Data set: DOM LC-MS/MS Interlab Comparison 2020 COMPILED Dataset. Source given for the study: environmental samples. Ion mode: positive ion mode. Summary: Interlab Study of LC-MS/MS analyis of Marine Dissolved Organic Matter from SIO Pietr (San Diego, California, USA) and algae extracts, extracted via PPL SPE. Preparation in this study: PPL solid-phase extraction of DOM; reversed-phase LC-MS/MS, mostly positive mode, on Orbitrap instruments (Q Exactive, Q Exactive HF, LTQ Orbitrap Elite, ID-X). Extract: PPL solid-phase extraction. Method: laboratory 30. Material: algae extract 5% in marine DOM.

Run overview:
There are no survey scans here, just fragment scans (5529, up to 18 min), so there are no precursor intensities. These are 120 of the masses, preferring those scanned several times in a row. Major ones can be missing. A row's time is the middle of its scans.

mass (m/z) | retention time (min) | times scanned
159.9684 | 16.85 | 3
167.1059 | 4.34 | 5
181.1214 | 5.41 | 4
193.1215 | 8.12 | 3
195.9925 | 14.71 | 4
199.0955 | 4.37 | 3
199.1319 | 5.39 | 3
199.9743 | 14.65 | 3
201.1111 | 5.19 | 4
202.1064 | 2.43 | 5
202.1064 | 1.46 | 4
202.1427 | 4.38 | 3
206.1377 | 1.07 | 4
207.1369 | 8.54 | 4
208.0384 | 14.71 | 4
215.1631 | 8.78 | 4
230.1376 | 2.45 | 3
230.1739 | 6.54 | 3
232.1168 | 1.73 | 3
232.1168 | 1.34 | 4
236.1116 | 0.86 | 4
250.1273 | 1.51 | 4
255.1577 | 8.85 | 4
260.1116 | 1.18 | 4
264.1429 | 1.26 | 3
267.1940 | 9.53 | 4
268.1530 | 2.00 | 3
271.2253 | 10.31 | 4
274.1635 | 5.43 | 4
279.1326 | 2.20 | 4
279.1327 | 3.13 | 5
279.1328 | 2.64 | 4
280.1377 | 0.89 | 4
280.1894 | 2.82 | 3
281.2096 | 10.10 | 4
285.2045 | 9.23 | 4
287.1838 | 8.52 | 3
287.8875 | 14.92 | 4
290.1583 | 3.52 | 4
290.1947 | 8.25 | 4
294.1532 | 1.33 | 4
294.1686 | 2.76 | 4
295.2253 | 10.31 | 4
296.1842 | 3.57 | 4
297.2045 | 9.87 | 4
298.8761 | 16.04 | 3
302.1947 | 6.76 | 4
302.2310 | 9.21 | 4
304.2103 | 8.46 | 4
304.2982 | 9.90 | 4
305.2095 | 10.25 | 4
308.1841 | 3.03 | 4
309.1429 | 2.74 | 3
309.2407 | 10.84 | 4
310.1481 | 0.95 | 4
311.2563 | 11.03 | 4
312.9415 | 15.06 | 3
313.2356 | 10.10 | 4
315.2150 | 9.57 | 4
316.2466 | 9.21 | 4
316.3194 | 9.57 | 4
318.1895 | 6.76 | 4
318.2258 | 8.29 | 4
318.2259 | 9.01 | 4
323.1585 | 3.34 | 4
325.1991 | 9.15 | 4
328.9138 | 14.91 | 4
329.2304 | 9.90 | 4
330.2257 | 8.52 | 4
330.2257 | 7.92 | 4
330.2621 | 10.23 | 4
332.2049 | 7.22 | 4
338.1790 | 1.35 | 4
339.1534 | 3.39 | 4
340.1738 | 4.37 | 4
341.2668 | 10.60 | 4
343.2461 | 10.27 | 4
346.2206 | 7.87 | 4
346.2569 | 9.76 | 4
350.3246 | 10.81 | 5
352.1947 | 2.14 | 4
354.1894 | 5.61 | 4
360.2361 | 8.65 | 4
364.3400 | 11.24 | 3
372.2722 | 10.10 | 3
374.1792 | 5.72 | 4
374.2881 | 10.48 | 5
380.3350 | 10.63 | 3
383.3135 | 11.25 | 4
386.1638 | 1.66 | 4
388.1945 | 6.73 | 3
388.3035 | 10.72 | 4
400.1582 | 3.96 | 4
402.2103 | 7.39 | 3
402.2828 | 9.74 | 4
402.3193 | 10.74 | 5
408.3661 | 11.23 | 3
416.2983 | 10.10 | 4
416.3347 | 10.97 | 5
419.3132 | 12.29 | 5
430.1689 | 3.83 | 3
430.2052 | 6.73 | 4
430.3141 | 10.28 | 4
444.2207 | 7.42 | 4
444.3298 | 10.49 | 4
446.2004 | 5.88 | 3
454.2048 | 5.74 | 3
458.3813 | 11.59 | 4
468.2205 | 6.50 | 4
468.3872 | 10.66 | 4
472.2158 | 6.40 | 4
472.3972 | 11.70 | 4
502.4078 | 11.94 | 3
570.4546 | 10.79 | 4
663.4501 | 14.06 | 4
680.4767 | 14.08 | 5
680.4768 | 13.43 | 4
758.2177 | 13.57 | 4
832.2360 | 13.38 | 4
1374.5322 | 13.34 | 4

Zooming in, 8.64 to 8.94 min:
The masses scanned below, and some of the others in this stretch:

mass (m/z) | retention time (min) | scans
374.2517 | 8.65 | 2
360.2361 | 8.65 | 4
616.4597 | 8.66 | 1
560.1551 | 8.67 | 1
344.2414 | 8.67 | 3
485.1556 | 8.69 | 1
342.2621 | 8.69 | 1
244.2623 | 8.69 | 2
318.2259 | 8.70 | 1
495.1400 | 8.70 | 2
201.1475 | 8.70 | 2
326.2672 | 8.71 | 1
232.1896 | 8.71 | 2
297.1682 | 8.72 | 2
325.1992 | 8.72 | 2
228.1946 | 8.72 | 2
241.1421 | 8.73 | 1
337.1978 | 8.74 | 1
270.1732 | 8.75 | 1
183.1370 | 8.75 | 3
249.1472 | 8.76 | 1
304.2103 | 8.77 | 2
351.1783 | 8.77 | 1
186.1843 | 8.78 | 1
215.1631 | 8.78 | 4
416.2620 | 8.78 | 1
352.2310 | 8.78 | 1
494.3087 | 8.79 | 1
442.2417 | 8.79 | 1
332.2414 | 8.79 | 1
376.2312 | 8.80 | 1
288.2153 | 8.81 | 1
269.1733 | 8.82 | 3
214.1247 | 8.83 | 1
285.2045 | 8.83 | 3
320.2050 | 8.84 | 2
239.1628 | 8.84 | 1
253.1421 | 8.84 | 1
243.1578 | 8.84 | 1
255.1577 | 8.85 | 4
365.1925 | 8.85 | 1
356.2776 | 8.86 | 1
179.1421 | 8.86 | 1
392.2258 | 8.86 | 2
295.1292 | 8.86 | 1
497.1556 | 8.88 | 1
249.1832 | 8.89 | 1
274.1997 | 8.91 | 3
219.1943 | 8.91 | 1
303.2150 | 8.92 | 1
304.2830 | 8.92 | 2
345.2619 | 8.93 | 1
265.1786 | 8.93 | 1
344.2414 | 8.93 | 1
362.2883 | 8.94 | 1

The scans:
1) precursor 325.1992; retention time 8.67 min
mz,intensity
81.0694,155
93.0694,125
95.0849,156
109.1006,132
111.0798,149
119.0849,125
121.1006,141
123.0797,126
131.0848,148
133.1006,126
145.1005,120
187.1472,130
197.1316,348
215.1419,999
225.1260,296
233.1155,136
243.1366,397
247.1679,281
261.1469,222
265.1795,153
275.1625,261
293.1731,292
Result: The ion is C18H29O5+. (p = 0.99)

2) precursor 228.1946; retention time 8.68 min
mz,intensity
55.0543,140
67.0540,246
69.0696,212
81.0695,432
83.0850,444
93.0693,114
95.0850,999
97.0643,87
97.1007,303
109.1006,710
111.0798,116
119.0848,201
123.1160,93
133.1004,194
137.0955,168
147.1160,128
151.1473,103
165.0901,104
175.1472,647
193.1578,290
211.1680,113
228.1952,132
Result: The ion is C13H26NO2+. (p = 1.00) Likely class: Fatty Acyls.

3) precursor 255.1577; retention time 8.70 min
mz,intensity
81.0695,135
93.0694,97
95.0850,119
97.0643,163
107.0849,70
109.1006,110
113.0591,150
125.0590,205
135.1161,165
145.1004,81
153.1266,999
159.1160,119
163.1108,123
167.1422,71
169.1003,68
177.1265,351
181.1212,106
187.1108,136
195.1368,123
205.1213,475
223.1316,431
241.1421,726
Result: The ion is C14H23O4+. (p = 1.00)

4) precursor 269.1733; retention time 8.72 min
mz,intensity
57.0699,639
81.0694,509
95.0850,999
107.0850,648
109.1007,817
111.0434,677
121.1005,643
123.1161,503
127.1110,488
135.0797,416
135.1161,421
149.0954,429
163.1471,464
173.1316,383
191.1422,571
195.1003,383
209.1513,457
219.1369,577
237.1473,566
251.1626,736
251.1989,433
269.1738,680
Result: The ion is C15H25O4+. (p = 1.00)

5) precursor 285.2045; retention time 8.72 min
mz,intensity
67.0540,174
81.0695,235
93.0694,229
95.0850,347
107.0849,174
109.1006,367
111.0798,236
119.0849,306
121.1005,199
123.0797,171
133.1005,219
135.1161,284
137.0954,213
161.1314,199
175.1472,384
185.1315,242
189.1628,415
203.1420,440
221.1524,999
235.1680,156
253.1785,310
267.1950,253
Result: C16H29O4+; most likely C16H28O4 as [M+H]+. No structure assigned. (p = 0.81).
Chance of each structure for C16H28O4 [M+H]+:
  dimethyl tetradec-2-enedioate, COC(=O)C=CCCCCCCCCCCC(=O)OC (7%)
  none of these (93%)

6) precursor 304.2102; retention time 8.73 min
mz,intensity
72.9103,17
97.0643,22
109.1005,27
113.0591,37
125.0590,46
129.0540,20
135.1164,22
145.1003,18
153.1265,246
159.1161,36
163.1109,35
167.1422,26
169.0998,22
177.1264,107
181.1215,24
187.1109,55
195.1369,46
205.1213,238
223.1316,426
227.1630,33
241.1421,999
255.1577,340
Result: The ion is C15H30NO5+. (p = 1.00)

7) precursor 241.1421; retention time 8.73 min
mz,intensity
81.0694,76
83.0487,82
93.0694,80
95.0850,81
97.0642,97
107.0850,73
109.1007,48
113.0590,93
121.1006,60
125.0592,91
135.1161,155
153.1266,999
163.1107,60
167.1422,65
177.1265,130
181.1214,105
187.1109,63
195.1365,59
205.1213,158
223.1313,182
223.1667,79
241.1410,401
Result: The ion is C13H21O4+. (p = 0.99)

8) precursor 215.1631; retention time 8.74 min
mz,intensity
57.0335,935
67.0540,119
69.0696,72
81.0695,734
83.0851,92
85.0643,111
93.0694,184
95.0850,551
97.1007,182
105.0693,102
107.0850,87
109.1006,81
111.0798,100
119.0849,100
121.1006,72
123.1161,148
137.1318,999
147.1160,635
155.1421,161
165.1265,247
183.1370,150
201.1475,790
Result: C12H23O3+; most likely C12H22O3 as [M+H]+. No structure assigned. (p = 0.97)

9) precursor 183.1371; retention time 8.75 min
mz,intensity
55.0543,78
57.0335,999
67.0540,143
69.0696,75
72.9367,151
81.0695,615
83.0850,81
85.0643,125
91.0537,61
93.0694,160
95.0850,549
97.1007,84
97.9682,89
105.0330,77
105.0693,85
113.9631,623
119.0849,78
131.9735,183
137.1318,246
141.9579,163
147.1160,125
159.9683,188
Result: The ion is C11H19O2+. May be an in-source fragment. (p = 1.00)

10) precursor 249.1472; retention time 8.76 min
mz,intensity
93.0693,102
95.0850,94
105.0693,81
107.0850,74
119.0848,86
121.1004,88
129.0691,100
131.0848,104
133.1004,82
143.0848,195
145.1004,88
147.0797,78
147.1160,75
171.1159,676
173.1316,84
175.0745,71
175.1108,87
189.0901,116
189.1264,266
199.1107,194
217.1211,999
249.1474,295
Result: C15H21O3+; most likely C15H20O3 as [M+H]+. No structure assigned. (p = 0.71)

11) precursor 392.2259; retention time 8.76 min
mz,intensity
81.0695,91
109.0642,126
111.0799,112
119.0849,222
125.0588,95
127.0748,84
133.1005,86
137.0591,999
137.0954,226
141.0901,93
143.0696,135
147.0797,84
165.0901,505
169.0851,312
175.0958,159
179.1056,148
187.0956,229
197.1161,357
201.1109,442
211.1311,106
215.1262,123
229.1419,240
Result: C18H34NO8+; most likely C18H30O8 as [M+NH4]+. No structure assigned. (p = 0.87)

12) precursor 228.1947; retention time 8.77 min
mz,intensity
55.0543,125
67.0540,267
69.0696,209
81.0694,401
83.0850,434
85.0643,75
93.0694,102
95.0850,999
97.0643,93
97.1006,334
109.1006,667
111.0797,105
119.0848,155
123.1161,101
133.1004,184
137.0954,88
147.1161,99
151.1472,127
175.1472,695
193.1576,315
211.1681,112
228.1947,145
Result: The ion is C13H26NO2+. (p = 1.00) Likely class: Fatty Acyls.

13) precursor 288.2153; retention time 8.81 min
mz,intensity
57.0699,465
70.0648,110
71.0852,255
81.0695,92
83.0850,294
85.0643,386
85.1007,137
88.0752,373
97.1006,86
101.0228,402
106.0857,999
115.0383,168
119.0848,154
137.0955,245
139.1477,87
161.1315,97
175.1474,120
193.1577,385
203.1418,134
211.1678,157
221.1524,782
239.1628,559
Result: The ion is C15H30NO4+. (p = 1.00)

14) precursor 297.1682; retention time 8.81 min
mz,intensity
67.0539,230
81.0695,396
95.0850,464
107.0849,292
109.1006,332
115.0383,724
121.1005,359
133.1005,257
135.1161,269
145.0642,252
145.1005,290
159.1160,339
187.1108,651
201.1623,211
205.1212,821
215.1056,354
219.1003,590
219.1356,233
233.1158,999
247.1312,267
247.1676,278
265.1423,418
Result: The ion is C16H25O5+. (p = 1.00)

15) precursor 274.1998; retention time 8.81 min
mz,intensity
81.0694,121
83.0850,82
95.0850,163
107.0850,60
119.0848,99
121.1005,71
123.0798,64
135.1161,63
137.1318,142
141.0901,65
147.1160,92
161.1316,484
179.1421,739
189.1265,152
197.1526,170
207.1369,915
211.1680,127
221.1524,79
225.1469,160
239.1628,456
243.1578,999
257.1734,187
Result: The ion is C14H28NO4+. (p = 1.00)

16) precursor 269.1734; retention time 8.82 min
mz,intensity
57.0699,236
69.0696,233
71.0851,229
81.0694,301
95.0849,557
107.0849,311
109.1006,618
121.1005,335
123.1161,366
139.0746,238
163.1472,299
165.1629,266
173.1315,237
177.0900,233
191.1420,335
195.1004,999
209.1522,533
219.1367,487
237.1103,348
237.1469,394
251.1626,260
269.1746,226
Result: The ion is C15H25O4+. (p = 1.00)

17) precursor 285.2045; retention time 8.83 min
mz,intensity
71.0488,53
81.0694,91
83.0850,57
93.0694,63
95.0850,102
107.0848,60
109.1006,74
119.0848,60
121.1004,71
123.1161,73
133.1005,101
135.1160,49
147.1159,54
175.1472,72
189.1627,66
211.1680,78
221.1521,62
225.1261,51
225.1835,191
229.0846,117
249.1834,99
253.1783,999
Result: C16H29O4+; most likely C16H28O4 as [M+H]+. No structure assigned. (p = 0.92)

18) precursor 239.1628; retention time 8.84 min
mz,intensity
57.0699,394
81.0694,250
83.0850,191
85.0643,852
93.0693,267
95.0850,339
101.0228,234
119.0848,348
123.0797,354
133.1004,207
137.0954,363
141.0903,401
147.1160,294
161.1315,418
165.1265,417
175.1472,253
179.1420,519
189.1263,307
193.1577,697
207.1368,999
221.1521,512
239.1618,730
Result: Level 3: related to the [M+H]+ ion of Methyl jasmonate, CCC=CCC1C(=O)CCC1CC(=O)OC, with +CH2 (+14.0157 Da). Formula C14H22O3, [M+H]+. Treat the relationship as a lead only.

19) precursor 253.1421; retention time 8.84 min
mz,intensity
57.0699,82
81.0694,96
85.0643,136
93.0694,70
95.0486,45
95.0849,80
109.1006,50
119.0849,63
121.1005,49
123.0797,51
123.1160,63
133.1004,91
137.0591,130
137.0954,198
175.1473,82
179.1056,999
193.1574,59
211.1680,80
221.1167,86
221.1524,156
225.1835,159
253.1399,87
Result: C14H21O4+; most likely C14H20O4 as [M+H]+. No structure assigned. (p = 0.96)

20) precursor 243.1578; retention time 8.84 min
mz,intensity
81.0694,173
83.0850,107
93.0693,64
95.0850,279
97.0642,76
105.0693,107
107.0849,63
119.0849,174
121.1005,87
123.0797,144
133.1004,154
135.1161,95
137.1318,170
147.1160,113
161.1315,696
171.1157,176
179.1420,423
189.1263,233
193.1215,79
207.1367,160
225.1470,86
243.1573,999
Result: The ion is C13H23O4+. (p = 1.00) Likely class: Fatty Acyls.

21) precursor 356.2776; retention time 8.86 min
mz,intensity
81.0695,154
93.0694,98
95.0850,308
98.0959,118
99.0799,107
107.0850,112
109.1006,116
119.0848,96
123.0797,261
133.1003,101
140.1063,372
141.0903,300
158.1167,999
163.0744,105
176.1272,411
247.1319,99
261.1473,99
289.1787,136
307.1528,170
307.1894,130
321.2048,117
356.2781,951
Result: The ion is C20H38NO4+. (p = 1.00)

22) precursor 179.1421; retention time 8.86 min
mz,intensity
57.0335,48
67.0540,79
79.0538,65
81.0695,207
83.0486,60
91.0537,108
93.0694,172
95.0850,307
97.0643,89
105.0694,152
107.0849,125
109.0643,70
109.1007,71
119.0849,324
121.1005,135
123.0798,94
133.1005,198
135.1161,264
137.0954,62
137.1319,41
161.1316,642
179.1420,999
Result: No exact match. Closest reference: 10-Hydroxydecanoic acid, O=C(O)CCCCCCCCCO ([M+H-2H2O]+ 153.1274), shifted by +26.0157 (+C2H2). That gives C12H19O+. Suggests C2H2 more (two carbons and a double bond). The link is tentative.

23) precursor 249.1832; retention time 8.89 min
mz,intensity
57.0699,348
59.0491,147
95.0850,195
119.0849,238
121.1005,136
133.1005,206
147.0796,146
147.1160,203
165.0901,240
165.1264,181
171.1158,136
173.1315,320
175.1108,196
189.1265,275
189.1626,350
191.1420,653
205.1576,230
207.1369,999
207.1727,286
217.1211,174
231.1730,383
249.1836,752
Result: The ion is C16H25O2+. (p = 1.00)

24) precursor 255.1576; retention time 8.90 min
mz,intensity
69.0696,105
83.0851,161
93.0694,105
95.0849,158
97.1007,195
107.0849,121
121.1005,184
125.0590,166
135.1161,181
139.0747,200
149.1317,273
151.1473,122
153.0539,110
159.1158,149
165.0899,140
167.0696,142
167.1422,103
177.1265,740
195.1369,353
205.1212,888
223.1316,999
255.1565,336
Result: The ion is C14H23O4+. (p = 1.00)

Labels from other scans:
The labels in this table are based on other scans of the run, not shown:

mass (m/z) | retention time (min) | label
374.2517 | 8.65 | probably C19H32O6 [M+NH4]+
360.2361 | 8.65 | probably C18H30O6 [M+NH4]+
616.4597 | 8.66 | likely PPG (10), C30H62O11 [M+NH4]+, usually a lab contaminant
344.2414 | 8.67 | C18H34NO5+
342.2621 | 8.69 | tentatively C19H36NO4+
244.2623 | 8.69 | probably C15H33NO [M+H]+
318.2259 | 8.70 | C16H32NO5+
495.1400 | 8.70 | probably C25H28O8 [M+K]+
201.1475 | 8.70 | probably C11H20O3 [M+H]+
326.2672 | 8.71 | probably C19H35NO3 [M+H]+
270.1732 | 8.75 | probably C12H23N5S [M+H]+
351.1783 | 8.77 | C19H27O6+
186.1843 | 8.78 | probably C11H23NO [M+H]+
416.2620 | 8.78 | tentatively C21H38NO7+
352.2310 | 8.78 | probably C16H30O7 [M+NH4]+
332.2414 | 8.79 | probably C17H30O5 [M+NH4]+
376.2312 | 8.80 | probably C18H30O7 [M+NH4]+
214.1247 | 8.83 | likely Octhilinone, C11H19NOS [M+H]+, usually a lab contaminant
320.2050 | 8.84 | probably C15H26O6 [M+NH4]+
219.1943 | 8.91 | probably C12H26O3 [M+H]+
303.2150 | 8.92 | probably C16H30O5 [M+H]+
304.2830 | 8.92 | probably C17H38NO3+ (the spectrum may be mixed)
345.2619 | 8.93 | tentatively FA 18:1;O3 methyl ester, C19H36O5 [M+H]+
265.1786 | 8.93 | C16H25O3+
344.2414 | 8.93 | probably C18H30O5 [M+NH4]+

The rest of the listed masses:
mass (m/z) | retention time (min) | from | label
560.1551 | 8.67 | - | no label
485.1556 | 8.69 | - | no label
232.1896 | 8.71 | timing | probably [M+NH4]+ of the molecule that gives 215.1631 (C12H22O3)
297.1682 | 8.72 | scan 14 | C16H25O5+
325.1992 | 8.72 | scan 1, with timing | probably [M+H-H2O]+ of the molecule that gives 360.2361 (C18H30O6)
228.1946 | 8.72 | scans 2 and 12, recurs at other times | C13H26NO2+ (perhaps background, or a peak's tail)
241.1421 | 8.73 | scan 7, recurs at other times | C13H21O4+ (perhaps background, or a peak's tail)
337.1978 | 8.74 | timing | probably [M+Na]+ of the molecule that gives 332.2414 (C17H30O5)
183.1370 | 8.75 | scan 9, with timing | probably [M+H-H2O]+ of the molecule that gives 201.1475 (C11H20O3)
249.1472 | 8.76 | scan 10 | probably C15H20O3 [M+H]+
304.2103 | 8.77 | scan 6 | C15H30NO5+
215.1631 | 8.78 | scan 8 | probably C12H22O3 [M+H]+
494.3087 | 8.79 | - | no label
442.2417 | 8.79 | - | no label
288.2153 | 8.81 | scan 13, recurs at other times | C15H30NO4+ (perhaps background, or a peak's tail)
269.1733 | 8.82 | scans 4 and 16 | C15H25O4+
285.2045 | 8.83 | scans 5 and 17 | probably C16H28O4 [M+H]+
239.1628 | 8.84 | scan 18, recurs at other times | probably C14H22O3 [M+H]+ (perhaps background, or a peak's tail)
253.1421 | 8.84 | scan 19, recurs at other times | probably C14H20O4 [M+H]+ (perhaps background, or a peak's tail)
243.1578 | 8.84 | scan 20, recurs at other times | C13H23O4+ (perhaps background, or a peak's tail)
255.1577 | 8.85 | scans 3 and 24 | C14H23O4+
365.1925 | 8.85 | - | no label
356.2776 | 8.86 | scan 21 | C20H38NO4+
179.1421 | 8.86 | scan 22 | C12H19O+
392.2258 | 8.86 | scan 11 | probably C18H30O8 [M+NH4]+
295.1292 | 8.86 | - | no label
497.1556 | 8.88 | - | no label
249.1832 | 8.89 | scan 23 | C16H25O2+
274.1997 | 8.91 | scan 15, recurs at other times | C14H28NO4+ (perhaps background, or a peak's tail)
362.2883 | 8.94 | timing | probably [M+NH4]+ of the molecule that gives 345.2619 (tentatively FA 18:1;O3 methyl ester)

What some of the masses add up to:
- At 8.65 min, 2 masses probably come from one molecule, C18H30O6: 360.2361 [M+NH4]+ and 325.1992 [M+H-H2O]+.
- At 8.70 min, 2 masses probably come from one molecule, C11H20O3: 201.1475 [M+H]+ and 183.1370 [M+H-H2O]+.
- At 8.78 min, 2 masses probably come from one molecule, C12H22O3: 215.1631 [M+H]+ and 232.1896 [M+NH4]+.
- At 8.79 min, 2 masses probably come from one molecule, C17H30O5: 332.2414 [M+NH4]+ and 337.1978 [M+Na]+.
- At 8.93 min, 2 masses probably come from one molecule, tentatively FA 18:1;O3 methyl ester (C19H36O5): 345.2619 [M+H]+ and 362.2883 [M+NH4]+.